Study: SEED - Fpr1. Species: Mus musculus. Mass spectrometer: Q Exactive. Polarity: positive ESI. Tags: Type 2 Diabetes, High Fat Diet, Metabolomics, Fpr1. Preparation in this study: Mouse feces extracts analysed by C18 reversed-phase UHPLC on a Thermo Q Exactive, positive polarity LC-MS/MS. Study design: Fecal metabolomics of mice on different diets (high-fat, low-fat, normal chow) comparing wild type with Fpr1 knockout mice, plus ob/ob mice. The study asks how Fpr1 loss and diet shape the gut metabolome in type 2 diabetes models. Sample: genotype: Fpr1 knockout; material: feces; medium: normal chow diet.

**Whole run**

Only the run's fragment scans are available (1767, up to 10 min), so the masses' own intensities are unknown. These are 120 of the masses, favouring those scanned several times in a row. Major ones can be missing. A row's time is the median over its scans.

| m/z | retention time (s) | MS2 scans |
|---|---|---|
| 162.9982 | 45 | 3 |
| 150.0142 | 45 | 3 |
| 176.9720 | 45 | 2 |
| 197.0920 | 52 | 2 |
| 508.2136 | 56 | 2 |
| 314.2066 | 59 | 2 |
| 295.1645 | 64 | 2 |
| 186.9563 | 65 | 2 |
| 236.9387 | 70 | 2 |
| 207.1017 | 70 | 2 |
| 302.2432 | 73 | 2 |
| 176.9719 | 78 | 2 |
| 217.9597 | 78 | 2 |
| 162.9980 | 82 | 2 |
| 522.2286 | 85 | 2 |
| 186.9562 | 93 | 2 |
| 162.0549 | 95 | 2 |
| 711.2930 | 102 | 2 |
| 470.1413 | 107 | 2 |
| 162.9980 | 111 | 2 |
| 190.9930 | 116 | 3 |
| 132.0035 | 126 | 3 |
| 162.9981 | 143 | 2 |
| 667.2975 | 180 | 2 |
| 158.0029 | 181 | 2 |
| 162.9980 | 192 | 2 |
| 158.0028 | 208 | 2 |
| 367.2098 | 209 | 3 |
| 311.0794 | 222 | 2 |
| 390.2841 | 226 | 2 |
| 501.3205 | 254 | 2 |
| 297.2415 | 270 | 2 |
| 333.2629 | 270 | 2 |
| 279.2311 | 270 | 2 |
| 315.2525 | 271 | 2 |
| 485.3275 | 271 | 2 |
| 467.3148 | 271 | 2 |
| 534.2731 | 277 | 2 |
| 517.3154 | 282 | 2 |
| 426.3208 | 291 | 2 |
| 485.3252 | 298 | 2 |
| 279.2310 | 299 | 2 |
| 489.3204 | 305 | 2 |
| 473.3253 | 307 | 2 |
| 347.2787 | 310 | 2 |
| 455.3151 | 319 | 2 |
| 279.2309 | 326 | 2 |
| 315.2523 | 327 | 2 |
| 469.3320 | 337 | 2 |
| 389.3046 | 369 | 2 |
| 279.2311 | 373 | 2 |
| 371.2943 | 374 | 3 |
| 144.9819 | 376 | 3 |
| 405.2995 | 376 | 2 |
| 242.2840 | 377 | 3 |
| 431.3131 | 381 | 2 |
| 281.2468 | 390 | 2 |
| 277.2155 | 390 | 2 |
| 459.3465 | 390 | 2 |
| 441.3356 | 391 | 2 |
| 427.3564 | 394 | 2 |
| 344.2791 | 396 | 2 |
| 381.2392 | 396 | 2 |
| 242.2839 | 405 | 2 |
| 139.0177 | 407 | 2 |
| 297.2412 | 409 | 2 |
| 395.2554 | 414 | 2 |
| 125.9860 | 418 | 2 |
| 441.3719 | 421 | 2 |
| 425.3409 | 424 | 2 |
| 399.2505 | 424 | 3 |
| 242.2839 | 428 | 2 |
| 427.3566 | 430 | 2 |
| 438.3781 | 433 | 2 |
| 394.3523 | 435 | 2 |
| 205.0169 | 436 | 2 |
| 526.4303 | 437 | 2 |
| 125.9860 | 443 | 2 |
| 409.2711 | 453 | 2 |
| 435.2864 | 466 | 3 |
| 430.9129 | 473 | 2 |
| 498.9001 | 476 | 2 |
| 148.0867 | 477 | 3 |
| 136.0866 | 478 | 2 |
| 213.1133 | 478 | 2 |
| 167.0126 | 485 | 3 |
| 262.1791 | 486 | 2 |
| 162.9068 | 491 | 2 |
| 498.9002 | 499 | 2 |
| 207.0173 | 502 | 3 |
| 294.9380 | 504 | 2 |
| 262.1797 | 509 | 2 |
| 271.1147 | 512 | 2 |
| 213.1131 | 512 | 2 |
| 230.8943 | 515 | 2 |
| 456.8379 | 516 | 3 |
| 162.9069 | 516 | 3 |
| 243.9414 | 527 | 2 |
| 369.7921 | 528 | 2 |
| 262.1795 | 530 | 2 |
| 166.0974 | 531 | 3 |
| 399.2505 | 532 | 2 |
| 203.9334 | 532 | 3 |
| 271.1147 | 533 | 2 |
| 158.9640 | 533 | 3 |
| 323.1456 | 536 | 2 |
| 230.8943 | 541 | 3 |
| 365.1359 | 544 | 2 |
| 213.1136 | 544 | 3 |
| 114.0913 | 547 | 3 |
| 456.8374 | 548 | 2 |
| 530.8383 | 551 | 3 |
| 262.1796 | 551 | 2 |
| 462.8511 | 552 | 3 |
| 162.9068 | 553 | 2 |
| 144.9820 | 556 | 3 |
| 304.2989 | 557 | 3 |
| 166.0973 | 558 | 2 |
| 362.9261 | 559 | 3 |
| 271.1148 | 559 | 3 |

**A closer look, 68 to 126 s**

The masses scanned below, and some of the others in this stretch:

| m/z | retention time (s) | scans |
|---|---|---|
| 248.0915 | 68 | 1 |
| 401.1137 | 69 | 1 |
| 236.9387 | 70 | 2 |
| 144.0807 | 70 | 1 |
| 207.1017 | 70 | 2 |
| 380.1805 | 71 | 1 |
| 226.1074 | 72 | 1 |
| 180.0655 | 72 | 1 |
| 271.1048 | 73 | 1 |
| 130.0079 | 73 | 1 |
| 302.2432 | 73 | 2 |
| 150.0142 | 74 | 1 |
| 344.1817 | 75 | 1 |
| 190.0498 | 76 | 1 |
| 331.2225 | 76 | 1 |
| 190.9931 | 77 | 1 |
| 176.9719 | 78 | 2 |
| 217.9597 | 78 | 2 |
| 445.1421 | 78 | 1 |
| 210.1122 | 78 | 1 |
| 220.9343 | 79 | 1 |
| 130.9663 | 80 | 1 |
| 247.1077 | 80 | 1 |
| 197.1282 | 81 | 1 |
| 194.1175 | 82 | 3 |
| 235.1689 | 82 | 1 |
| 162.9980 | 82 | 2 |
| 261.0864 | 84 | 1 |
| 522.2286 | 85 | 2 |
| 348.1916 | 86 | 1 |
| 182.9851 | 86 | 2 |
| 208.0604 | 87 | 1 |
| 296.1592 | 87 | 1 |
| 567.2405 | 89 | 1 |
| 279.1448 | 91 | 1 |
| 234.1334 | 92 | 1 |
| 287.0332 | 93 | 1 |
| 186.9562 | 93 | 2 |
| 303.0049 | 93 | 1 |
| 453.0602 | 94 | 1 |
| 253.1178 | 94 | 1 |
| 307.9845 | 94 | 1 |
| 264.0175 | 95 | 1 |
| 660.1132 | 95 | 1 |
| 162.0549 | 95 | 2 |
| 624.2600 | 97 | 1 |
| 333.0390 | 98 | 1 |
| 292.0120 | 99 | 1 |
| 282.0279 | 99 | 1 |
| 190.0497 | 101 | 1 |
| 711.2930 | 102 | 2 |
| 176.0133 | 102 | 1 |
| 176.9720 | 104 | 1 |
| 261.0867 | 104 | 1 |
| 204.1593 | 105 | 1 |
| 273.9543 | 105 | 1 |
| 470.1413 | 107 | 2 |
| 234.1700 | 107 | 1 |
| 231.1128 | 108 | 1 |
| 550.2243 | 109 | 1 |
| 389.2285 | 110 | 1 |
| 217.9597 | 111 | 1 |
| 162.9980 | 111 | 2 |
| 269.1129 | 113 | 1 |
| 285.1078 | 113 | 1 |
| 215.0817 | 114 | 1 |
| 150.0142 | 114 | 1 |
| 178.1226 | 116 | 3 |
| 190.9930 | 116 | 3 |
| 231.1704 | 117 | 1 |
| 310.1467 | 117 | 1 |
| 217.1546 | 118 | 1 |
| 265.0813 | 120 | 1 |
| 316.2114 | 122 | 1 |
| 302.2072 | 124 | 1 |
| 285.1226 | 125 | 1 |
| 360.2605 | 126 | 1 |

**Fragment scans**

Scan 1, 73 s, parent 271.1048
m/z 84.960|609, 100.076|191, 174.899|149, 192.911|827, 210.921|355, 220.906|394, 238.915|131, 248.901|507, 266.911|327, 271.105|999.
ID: Best ion formula, uncertain: C13H16N2NaO3+. Another ion of the same compound would help confirm this. Much of the strong signal is not assigned to this ion.

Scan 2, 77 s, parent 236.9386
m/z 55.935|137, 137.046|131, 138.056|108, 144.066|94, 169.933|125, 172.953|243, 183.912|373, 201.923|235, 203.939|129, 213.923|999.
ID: Reads as inorganic or metal-containing ion. Confidence 0.80.

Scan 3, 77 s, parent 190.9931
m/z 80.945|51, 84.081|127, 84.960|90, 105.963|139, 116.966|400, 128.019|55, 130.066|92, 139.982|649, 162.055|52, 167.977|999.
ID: Reads as inorganic or metal-containing ion. Confidence 0.80.

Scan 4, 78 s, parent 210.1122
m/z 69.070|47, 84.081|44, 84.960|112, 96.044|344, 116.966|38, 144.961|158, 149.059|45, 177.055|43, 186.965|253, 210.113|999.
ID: Best ion formula, uncertain: C11H16NO3+.

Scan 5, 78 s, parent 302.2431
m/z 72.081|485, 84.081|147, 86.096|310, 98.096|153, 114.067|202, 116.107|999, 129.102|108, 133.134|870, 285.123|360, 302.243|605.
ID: Best ion formula, uncertain: C15H32N3O3+. A better scan would help confirm this. Confidence 0.82.
Assigned peaks: 302.243 precursor; 133.134 C6H17N2O+ loss of C9H15NO2; 129.102 C6H13N2O+ loss of C9H19NO2; 116.107 C6H14NO+ loss of C9H18N2O2; 114.067 C4H8N3O+ loss of C11H24O2; 98.096 C6H12N+; 86.096 C5H12N+; 84.081 C5H10N+; 72.081 C4H10N+

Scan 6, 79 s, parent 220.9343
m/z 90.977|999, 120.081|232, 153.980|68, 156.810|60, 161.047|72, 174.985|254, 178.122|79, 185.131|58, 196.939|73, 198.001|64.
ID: Reads as inorganic or metal-containing ion. A better scan would help confirm this. Confidence 0.78.

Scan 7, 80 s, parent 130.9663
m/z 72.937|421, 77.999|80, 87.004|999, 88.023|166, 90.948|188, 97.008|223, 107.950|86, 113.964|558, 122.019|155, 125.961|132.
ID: Reads as iron adduct ion (FeC2H5NO2+). Confidence 0.97.

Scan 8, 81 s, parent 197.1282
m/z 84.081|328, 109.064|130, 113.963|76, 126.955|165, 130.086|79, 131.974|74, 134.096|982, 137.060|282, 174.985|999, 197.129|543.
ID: Best ion formula, uncertain: C10H17N2O2+. Confidence 0.69.
Ranked candidates for C10H16N2O2 [M+H]+: alpha-Amino-1H-pyrrole-1-hexanoic acid, NC(CCCCn1cccc1)C(=O)O, p=0.47; something else, p=0.53
Assigned peaks: 197.129 precursor; 137.060 C8H9O2+ loss of C2H8N2; 134.096 C9H12N+ loss of CH5NO2; 130.086 C6H12NO2+ loss of C4H5N; 109.064 C7H9O+ loss of C3H8N2O; 84.081 C5H10N+ loss of C5H7NO2

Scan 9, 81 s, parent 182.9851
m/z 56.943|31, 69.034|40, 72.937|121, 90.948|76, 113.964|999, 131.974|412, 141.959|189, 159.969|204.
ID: Reads as inorganic or metal-containing ion. Confidence 0.80.

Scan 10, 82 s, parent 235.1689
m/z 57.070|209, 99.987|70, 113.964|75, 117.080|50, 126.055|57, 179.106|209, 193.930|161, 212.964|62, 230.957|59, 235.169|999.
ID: [M+H]+ of C15H22O2, probably 3,5-Ditert-butyl-4-hydroxybenzaldehyde, CC(C)(C)c1cc(C=O)cc(C(C)(C)C)c1O.

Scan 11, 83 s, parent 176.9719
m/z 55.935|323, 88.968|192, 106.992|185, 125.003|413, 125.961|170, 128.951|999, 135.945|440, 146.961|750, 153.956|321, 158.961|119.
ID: Reads as inorganic or metal-containing ion. Confidence 0.80.

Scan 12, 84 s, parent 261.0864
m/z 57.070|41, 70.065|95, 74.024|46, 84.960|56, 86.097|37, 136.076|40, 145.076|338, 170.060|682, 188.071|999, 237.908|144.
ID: [M+H]+ of C13H12N2O4, probably O=C(O)C1Cc2c([nH]c3ccccc23)C(C(=O)O)N1. Confidence 0.72.
Ranked candidates for C13H12N2O4 [M+H]+: O=C(O)C1Cc2c([nH]c3ccccc23)C(C(=O)O)N1, p=0.72; something else, p=0.28
Assigned peaks: 188.071 C11H10NO2+ loss of C2H3NO2; 170.060 C11H8NO+ loss of C2H5NO3; 145.076 C9H9N2+ loss of C4H4O4; 136.076 C8H10NO+ loss of C5H3NO3; 74.024 C2H4NO2+ loss of C11H9NO2; 70.065 C4H8N+ loss of C9H5NO4

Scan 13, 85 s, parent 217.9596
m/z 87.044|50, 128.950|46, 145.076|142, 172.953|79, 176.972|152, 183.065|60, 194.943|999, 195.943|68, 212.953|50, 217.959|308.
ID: Reads as inorganic or metal-containing ion. Confidence 0.80.

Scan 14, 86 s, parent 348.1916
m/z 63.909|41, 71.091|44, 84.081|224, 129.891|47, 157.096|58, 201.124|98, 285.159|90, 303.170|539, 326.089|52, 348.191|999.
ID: Best ion formula, uncertain: C18H26N3O4+. A better scan would help confirm this. Confidence 0.69.
Assigned peaks: 348.191 precursor; 303.170 C17H23N2O3+ loss of CH3NO; 285.159 C17H21N2O2+ loss of CH5NO2; 201.124 C9H17N2O3+ loss of C9H9NO; 157.096 C7H13N2O2+ loss of C11H13NO2; 84.081 C5H10N+

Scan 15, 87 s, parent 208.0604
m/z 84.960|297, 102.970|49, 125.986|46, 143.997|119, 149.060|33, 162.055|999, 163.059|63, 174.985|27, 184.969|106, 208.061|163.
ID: Best ion formula, uncertain: C10H10NO4+. Another ion of the same compound would help confirm this. Confidence 0.89.
Assigned peaks: 208.061 precursor; 162.055 C9H8NO2+ loss of CH2O2

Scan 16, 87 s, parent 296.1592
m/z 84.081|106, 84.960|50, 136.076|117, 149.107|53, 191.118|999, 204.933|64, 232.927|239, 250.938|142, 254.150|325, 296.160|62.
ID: Tentative formulas, best first: C14H22N3O4+, score 0.17. Low-mass fragments fit 149.107 C9H13N2+, 84.081 C5H10N+.

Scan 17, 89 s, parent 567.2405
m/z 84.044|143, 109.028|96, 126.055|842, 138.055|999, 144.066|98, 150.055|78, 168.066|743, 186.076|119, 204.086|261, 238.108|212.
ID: Ion formula C23H39N2O14+; adduct and structure open. Confidence 1.00.
Assigned peaks: 238.108 C12H16NO4+; 204.086 C8H14NO5+; 186.076 C8H12NO4+; 168.066 C8H10NO3+; 150.055 C8H8NO2+; 144.066 C6H10NO3+; 138.055 C7H8NO2+; 126.055 C6H8NO2+; 109.028 C6H5O2+; 84.044 C4H6NO+

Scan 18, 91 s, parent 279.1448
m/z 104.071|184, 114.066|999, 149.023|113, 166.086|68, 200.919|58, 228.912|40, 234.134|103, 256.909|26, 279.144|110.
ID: [M+H]+ of C13H18N4O3; a weak lead is CN(CC(=O)NC(Cc1ccccc1)C(=O)O)C(=N)N or something close to it. Confidence 0.66.
Assigned peaks: 279.144 precursor; 166.086 C9H12NO2+ loss of C4H7N3O; 149.023 C8H5O3+ loss of C5H14N4; 114.066 C4H8N3O+ loss of C9H11NO2; 104.071 C4H10NO2+ loss of C9H9N3O

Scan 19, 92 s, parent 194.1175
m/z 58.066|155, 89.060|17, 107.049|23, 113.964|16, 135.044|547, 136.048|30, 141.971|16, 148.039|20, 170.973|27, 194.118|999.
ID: [M]+ of C11H16NO2; best candidate, uncertain: (4-carboxyphenyl)methyl-trimethylazanium, C[N+](C)(C)Cc1ccc(C(=O)O)cc1. Confidence 0.56.
Ranked candidates for C11H16NO2 [M]+: (4-carboxyphenyl)methyl-trimethylazanium, C[N+](C)(C)Cc1ccc(C(=O)O)cc1, p=0.56; (3-carboxyphenyl)methyl-trimethylazanium, C[N+](C)(C)Cc1cccc(C(=O)O)c1, p=0.06; something else, p=0.38
Assigned peaks: 194.118 precursor; 135.044 C8H7O2+ loss of C3H9N; 107.049 C7H7O+ loss of C4H9NO; 58.066 C3H8N+ loss of C8H8O2

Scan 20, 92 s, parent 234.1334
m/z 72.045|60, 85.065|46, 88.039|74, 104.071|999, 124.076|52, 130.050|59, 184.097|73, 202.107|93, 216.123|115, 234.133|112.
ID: [M+H]+ of C10H19NO5; best candidate, uncertain: Methyl pantothenate, COC(=O)CCNC(=O)C(O)C(C)(C)CO. Confidence 0.65. Class: Carboxylic acids and derivatives.
Ranked candidates for C10H19NO5 [M+H]+: Methyl pantothenate, COC(=O)CCNC(=O)C(O)C(C)(C)CO, p=0.65; something else, p=0.35
Assigned peaks: 234.133 precursor; 216.123 C10H18NO4+ loss of H2O; 202.107 C9H16NO4+ loss of CH4O; 184.097 C9H14NO3+; 130.050 C5H8NO3+ loss of C5H12O2; 124.076 C7H10NO+; 104.071 C4H10NO2+ loss of C6H10O3; 88.039 C3H6NO2+ loss of C7H14O3; 85.065 C5H9O+ loss of C5H11NO4; 72.045 C3H6NO+ loss of C7H14O4

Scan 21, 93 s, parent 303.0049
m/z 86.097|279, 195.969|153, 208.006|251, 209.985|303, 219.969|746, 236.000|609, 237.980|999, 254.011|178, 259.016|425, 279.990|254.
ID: Reads as iron adduct ion (FeC12H11N2O4+). Confidence 0.75.

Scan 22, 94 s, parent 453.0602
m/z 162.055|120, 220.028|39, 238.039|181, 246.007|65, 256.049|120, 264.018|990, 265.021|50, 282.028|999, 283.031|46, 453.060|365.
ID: Tentative formulas, best first: C18H17N2O10S+, score 0.44.

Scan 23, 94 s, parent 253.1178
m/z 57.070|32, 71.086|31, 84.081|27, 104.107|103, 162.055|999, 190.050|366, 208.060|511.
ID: Ion C12H17N2O4+, likely [M+NH4]+ of C12H13NO4; structure open. Confidence 0.85.
Assigned peaks: 208.060 C10H10NO4+ loss of C2H7N; 190.050 C10H8NO3+; 162.055 C9H8NO2+ loss of C3H9NO2

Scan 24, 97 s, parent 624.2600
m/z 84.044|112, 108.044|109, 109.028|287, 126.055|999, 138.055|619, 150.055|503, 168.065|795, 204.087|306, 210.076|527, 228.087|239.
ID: Tentative formulas, best first: C37H38NO8+, score 0.34. Low-mass fragments fit 138.055 C7H8NO2+, 109.028 C6H5O2+, 84.044 C4H6NO+.

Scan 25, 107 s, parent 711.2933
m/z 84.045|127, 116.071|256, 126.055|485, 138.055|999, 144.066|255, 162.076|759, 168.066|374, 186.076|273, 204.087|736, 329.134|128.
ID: Level 3: related to the [M+H]+ ion of (NAG)(NAM)-Ae, CC(=O)NC1C(OC2C(CO)OC(O)C(NC(C)=O)C2OC(C)C(=O)NC(C)C(=O)NC(CCC(=O)O)C(=O)O)OC(CO)C(O)C1O, with +CH2 (+14.0157 Da). Ion C28H47N4O17+, neutral C28H46N4O17. The link is tentative.
Assigned peaks: 204.087 C8H14NO5+; 186.076 C8H12NO4+; 168.066 C8H10NO3+; 162.076 C6H12NO4+; 144.066 C6H10NO3+; 138.055 C7H8NO2+; 126.055 C6H8NO2+; 116.071 C5H10NO2+; 84.045 C4H6NO+

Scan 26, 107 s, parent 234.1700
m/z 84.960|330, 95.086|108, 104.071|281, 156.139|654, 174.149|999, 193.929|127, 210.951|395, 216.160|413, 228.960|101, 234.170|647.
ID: Ion C11H24NO4+, likely [M+H]+ of C11H23NO4; structure open. Confidence 0.95.
Assigned peaks: 234.170 precursor; 216.160 C11H22NO3+ loss of H2O; 174.149 C9H20NO2+ loss of C2H4O2; 156.139 C9H18NO+ loss of C2H6O3; 104.071 C4H10NO2+ loss of C7H14O2; 95.086 C7H11+

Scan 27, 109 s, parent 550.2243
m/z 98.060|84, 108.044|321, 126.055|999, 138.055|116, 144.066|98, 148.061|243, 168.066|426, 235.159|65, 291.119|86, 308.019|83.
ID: Ion C22H36N3O13+, likely [M+H]+ of C22H35N3O13; structure open. Confidence 0.98.
Assigned peaks: 308.019 C4H10N3O13+; 291.119 C11H19N2O7+; 168.066 C8H10NO3+; 148.061 C5H10NO4+; 144.066 C6H10NO3+; 138.055 C7H8NO2+; 126.055 C6H8NO2+; 108.044 C6H6NO+; 98.060 C5H8NO+

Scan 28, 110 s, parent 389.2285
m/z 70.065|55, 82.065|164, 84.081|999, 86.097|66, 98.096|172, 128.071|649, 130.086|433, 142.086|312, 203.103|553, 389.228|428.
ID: Ion C18H33N2O7+, likely [M+H]+ of C18H32N2O7; structure open. Confidence 0.95.
Assigned peaks: 389.228 precursor; 203.103 C8H15N2O4+ loss of C10H18O3; 142.086 C7H12NO2+; 130.086 C6H12NO2+; 128.071 C6H10NO2+; 98.096 C6H12N+; 86.097 C5H12N+; 84.081 C5H10N+; 82.065 C5H8N+; 70.065 C4H8N+

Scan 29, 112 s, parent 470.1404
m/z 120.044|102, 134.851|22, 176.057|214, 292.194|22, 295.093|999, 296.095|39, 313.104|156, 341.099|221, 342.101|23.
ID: Ion C20H20N7O7+, likely [M+H]+ of C20H19N7O7; structure open. Confidence 0.98. Class: Carboxylic acids and derivatives.
Ranked candidates for C20H19N7O7 [M+H]+: N=c1nc(O)c2nc(CN(C=O)c3ccc(C(=O)NC(CCC(=O)O)C(=O)O)cc3)cnc2[nH]1, p=0.45; something else, p=0.55
Assigned peaks: 341.099 C15H13N6O4+ loss of C5H7NO3; 176.057 C7H6N5O+; 120.044 C7H6NO+

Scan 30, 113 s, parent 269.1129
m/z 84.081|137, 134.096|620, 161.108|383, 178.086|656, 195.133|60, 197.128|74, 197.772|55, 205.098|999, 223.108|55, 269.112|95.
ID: Ion C12H17N2O5+, likely [M+H]+ of C12H16N2O5; structure open. Confidence 0.97. Class: Carboxylic acids and derivatives.
Ranked candidates for C12H16N2O5 [M+H]+: NC(CCCCn1c(C=O)ccc1C(=O)O)C(=O)O (in silico), p=0.18; something else, p=0.82
Assigned peaks: 269.112 precursor; 223.108 C11H15N2O3+ loss of CH2O2; 205.098 C11H13N2O2+ loss of CH2O2 + H2O; 197.128 C10H17N2O2+ loss of C2O3; 178.086 C10H12NO2+ loss of C2H5NO3; 161.108 C10H13N2+ loss of C2H4O5; 134.096 C9H12N+ loss of C3H5NO5; 84.081 C5H10N+ loss of C7H7NO5

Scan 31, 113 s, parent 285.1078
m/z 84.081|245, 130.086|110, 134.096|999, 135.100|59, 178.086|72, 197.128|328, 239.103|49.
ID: Best formula C12H16N2O6 as [M+H]+; not identified further.
Assigned peaks: 239.103 C11H15N2O4+ loss of CH2O2; 197.128 C10H17N2O2+ loss of C2O4; 178.086 C10H12NO2+ loss of C2H5NO4; 134.096 C9H12N+ loss of C3H5NO6; 130.086 C6H12NO2+ loss of C6H5NO4; 84.081 C5H10N+

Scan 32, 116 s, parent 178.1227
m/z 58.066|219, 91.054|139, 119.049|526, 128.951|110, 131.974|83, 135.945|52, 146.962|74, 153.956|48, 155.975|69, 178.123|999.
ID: Ion formula C11H16NO+; adduct and structure open. Confidence 1.00.
Ranked candidates for C11H16NO [M]+: (2-formylphenyl)methyl-trimethylazanium, C[N+](C)(C)Cc1ccccc1C=O, p=0.28; trimethyl(phenacyl)azanium, C[N+](C)(C)CC(=O)c1ccccc1, p=0.17; (3-formylphenyl)methyl-trimethylazanium, C[N+](C)(C)Cc1cccc(C=O)c1, p=0.11; (4-formylphenyl)methyl-trimethylazanium, C[N+](C)(C)Cc1ccc(C=O)cc1, p=0.07; something else, p=0.37
Assigned peaks: 178.123 precursor; 119.049 C8H7O+ loss of C3H9N; 91.054 C7H7+ loss of C4H9NO; 58.066 C3H8N+ loss of C8H8O

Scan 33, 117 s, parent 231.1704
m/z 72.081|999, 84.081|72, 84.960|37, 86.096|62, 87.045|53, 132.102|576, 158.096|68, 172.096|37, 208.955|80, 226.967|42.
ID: Ion C11H23N2O3+, likely [M+H]+ of C11H22N2O3; structure open. Confidence 0.94. Class: Carboxylic acids and derivatives.
Ranked candidates for C11H22N2O3 [M+H]+: Valylleucine, CC(C)CC(NC(=O)C(N)C(C)C)C(=O)O, p=0.08; ValylIsoleucine, CCC(C)C(NC(=O)C(N)C(C)C)C(=O)O, p=0.05; something else, p=0.87
Assigned peaks: 132.102 C6H14NO2+ loss of C5H9NO; 87.045 C4H7O2+ loss of C7H16N2O; 86.096 C5H12N+ loss of C6H11NO3; 84.081 C5H10N+ loss of C6H13NO3; 72.081 C4H10N+ loss of C7H13NO3

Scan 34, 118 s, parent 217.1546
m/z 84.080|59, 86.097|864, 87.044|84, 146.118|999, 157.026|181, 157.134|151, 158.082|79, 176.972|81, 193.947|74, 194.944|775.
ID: Ion C10H21N2O3+, likely [M+H]+ of C10H20N2O3; structure open. Confidence 0.96.
Assigned peaks: 158.082 C7H12NO3+ loss of C3H9N; 157.134 C8H17N2O+ loss of C2H4O2; 146.118 C7H16NO2+ loss of C3H5NO; 87.044 C4H7O2+ loss of C6H14N2O; 86.097 C5H12N+ loss of C5H9NO3; 84.080 C5H10N+ loss of C5H11NO3

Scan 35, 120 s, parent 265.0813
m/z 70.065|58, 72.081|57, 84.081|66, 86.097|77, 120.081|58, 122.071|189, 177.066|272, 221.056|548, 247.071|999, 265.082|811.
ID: Best ion formula, uncertain: C12H13N2O5+. Confidence 0.64.
Assigned peaks: 265.082 precursor; 247.071 C12H11N2O4+ loss of H2O; 221.056 C10H9N2O4+ loss of C2H4O; 177.066 C9H9N2O2+ loss of C3H4O3; 120.081 C8H10N+ loss of C4H3NO5; 70.065 C4H8N+ loss of C8H5NO5

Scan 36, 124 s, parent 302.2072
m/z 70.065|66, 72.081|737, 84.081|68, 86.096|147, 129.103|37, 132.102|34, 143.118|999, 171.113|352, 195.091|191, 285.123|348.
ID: Ion C14H28N3O4+, likely [M+H]+ of C14H27N3O4; structure open. Confidence 0.96.
Ranked candidates for C14H27N3O4 [M+H]+: Ala-Val-Ile, CCC(C)C(NC(=O)C(NC(=O)C(C)N)C(C)C)C(=O)O, p=0.17; Ala-Val-Leu, CC(C)CC(NC(=O)C(NC(=O)C(C)N)C(C)C)C(=O)O, p=0.12; something else, p=0.71
Assigned peaks: 171.113 C8H15N2O2+ loss of C6H13NO2; 143.118 C7H15N2O+ loss of C7H13NO3; 86.096 C5H12N+; 84.081 C5H10N+; 72.081 C4H10N+; 70.065 C4H8N+

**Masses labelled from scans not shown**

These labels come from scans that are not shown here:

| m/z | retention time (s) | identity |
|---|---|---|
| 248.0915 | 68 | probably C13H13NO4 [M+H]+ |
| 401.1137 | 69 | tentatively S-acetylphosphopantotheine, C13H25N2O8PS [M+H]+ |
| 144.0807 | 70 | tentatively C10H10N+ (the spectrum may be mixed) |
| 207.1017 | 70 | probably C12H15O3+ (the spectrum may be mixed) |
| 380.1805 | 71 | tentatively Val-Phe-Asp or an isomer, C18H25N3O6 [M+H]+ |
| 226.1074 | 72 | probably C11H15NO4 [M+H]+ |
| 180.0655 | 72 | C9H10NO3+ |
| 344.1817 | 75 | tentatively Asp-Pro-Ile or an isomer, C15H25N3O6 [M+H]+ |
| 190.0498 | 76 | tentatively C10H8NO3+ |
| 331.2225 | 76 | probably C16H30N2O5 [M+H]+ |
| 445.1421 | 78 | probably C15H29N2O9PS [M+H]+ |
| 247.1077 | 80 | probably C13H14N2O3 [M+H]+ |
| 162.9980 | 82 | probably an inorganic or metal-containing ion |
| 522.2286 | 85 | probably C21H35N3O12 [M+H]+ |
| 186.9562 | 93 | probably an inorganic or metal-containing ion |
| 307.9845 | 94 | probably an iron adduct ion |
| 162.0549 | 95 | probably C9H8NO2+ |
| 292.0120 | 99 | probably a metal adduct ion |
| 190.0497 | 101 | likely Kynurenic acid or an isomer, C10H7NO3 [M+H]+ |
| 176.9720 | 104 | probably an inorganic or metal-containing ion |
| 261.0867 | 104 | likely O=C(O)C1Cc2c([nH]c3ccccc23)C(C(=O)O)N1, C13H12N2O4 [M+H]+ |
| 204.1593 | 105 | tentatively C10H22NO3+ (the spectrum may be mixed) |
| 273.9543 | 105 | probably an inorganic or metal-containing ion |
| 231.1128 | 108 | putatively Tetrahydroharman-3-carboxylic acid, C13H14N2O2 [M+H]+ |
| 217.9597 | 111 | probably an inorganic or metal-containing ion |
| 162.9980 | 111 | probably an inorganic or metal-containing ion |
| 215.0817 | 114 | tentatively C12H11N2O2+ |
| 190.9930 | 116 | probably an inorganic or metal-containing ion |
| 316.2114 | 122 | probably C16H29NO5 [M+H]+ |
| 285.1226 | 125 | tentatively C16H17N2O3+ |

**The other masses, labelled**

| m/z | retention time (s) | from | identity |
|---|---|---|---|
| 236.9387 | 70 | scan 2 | probably an inorganic or metal-containing ion |
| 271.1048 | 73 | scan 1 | tentatively C13H16N2NaO3+ (the spectrum may be mixed) |
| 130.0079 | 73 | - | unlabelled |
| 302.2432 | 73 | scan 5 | tentatively C15H32N3O3+ |
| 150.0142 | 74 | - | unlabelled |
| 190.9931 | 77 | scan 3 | probably an inorganic or metal-containing ion |
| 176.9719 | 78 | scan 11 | probably an inorganic or metal-containing ion |
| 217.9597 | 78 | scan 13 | probably an inorganic or metal-containing ion |
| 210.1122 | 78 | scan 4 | tentatively C11H16NO3+ |
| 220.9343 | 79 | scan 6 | probably an inorganic or metal-containing ion |
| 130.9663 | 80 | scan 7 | probably an iron adduct ion |
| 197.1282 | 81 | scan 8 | tentatively C10H17N2O2+ |
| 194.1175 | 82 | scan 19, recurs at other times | tentatively (4-carboxyphenyl)methyl-trimethylazanium, C11H16NO2 [M]+, usually a lab contaminant (perhaps background, or a peak's tail) |
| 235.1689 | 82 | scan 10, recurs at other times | likely 3,5-Ditert-butyl-4-hydroxybenzaldehyde, C15H22O2 [M+H]+, usually a lab contaminant (perhaps background, or a peak's tail) |
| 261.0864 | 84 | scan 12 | likely O=C(O)C1Cc2c([nH]c3ccccc23)C(C(=O)O)N1, C13H12N2O4 [M+H]+ |
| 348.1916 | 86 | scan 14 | tentatively C18H26N3O4+ |
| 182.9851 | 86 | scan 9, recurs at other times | probably an inorganic or metal-containing ion (perhaps background, or a peak's tail) |
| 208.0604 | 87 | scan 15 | tentatively C10H10NO4+ |
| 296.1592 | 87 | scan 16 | unlabelled |
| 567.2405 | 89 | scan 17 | C23H39N2O14+ |
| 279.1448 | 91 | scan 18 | tentatively CN(CC(=O)NC(Cc1ccccc1)C(=O)O)C(=N)N or an isomer, C13H18N4O3 [M+H]+ |
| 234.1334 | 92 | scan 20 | tentatively Methyl pantothenate, C10H19NO5 [M+H]+ |
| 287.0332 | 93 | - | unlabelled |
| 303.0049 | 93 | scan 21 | probably an iron adduct ion |
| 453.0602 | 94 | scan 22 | unlabelled |
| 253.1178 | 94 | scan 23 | probably C12H13NO4 [M+NH4]+ |
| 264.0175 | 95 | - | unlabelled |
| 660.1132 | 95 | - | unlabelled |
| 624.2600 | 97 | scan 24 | unlabelled |
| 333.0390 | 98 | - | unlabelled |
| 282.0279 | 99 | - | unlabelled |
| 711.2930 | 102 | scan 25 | probably C28H46N4O17 [M+H]+ |
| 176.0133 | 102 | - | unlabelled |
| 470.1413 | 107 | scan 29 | probably C20H19N7O7 [M+H]+ |
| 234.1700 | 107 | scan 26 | probably C11H23NO4 [M+H]+ |
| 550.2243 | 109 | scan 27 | probably C22H35N3O13 [M+H]+ |
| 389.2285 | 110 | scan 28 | probably C18H32N2O7 [M+H]+ |
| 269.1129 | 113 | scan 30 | probably C12H16N2O5 [M+H]+ |
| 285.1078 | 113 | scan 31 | probably C12H16N2O6 [M+H]+ |
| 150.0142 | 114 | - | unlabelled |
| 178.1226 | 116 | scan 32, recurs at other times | C11H16NO+ (perhaps background, or a peak's tail) |
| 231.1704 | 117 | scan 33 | probably C11H22N2O3 [M+H]+ |
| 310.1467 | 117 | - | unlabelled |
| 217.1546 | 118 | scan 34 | probably C10H20N2O3 [M+H]+ |
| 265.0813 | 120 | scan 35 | tentatively C12H13N2O5+ |
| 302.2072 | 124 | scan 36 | probably C14H27N3O4 [M+H]+ |
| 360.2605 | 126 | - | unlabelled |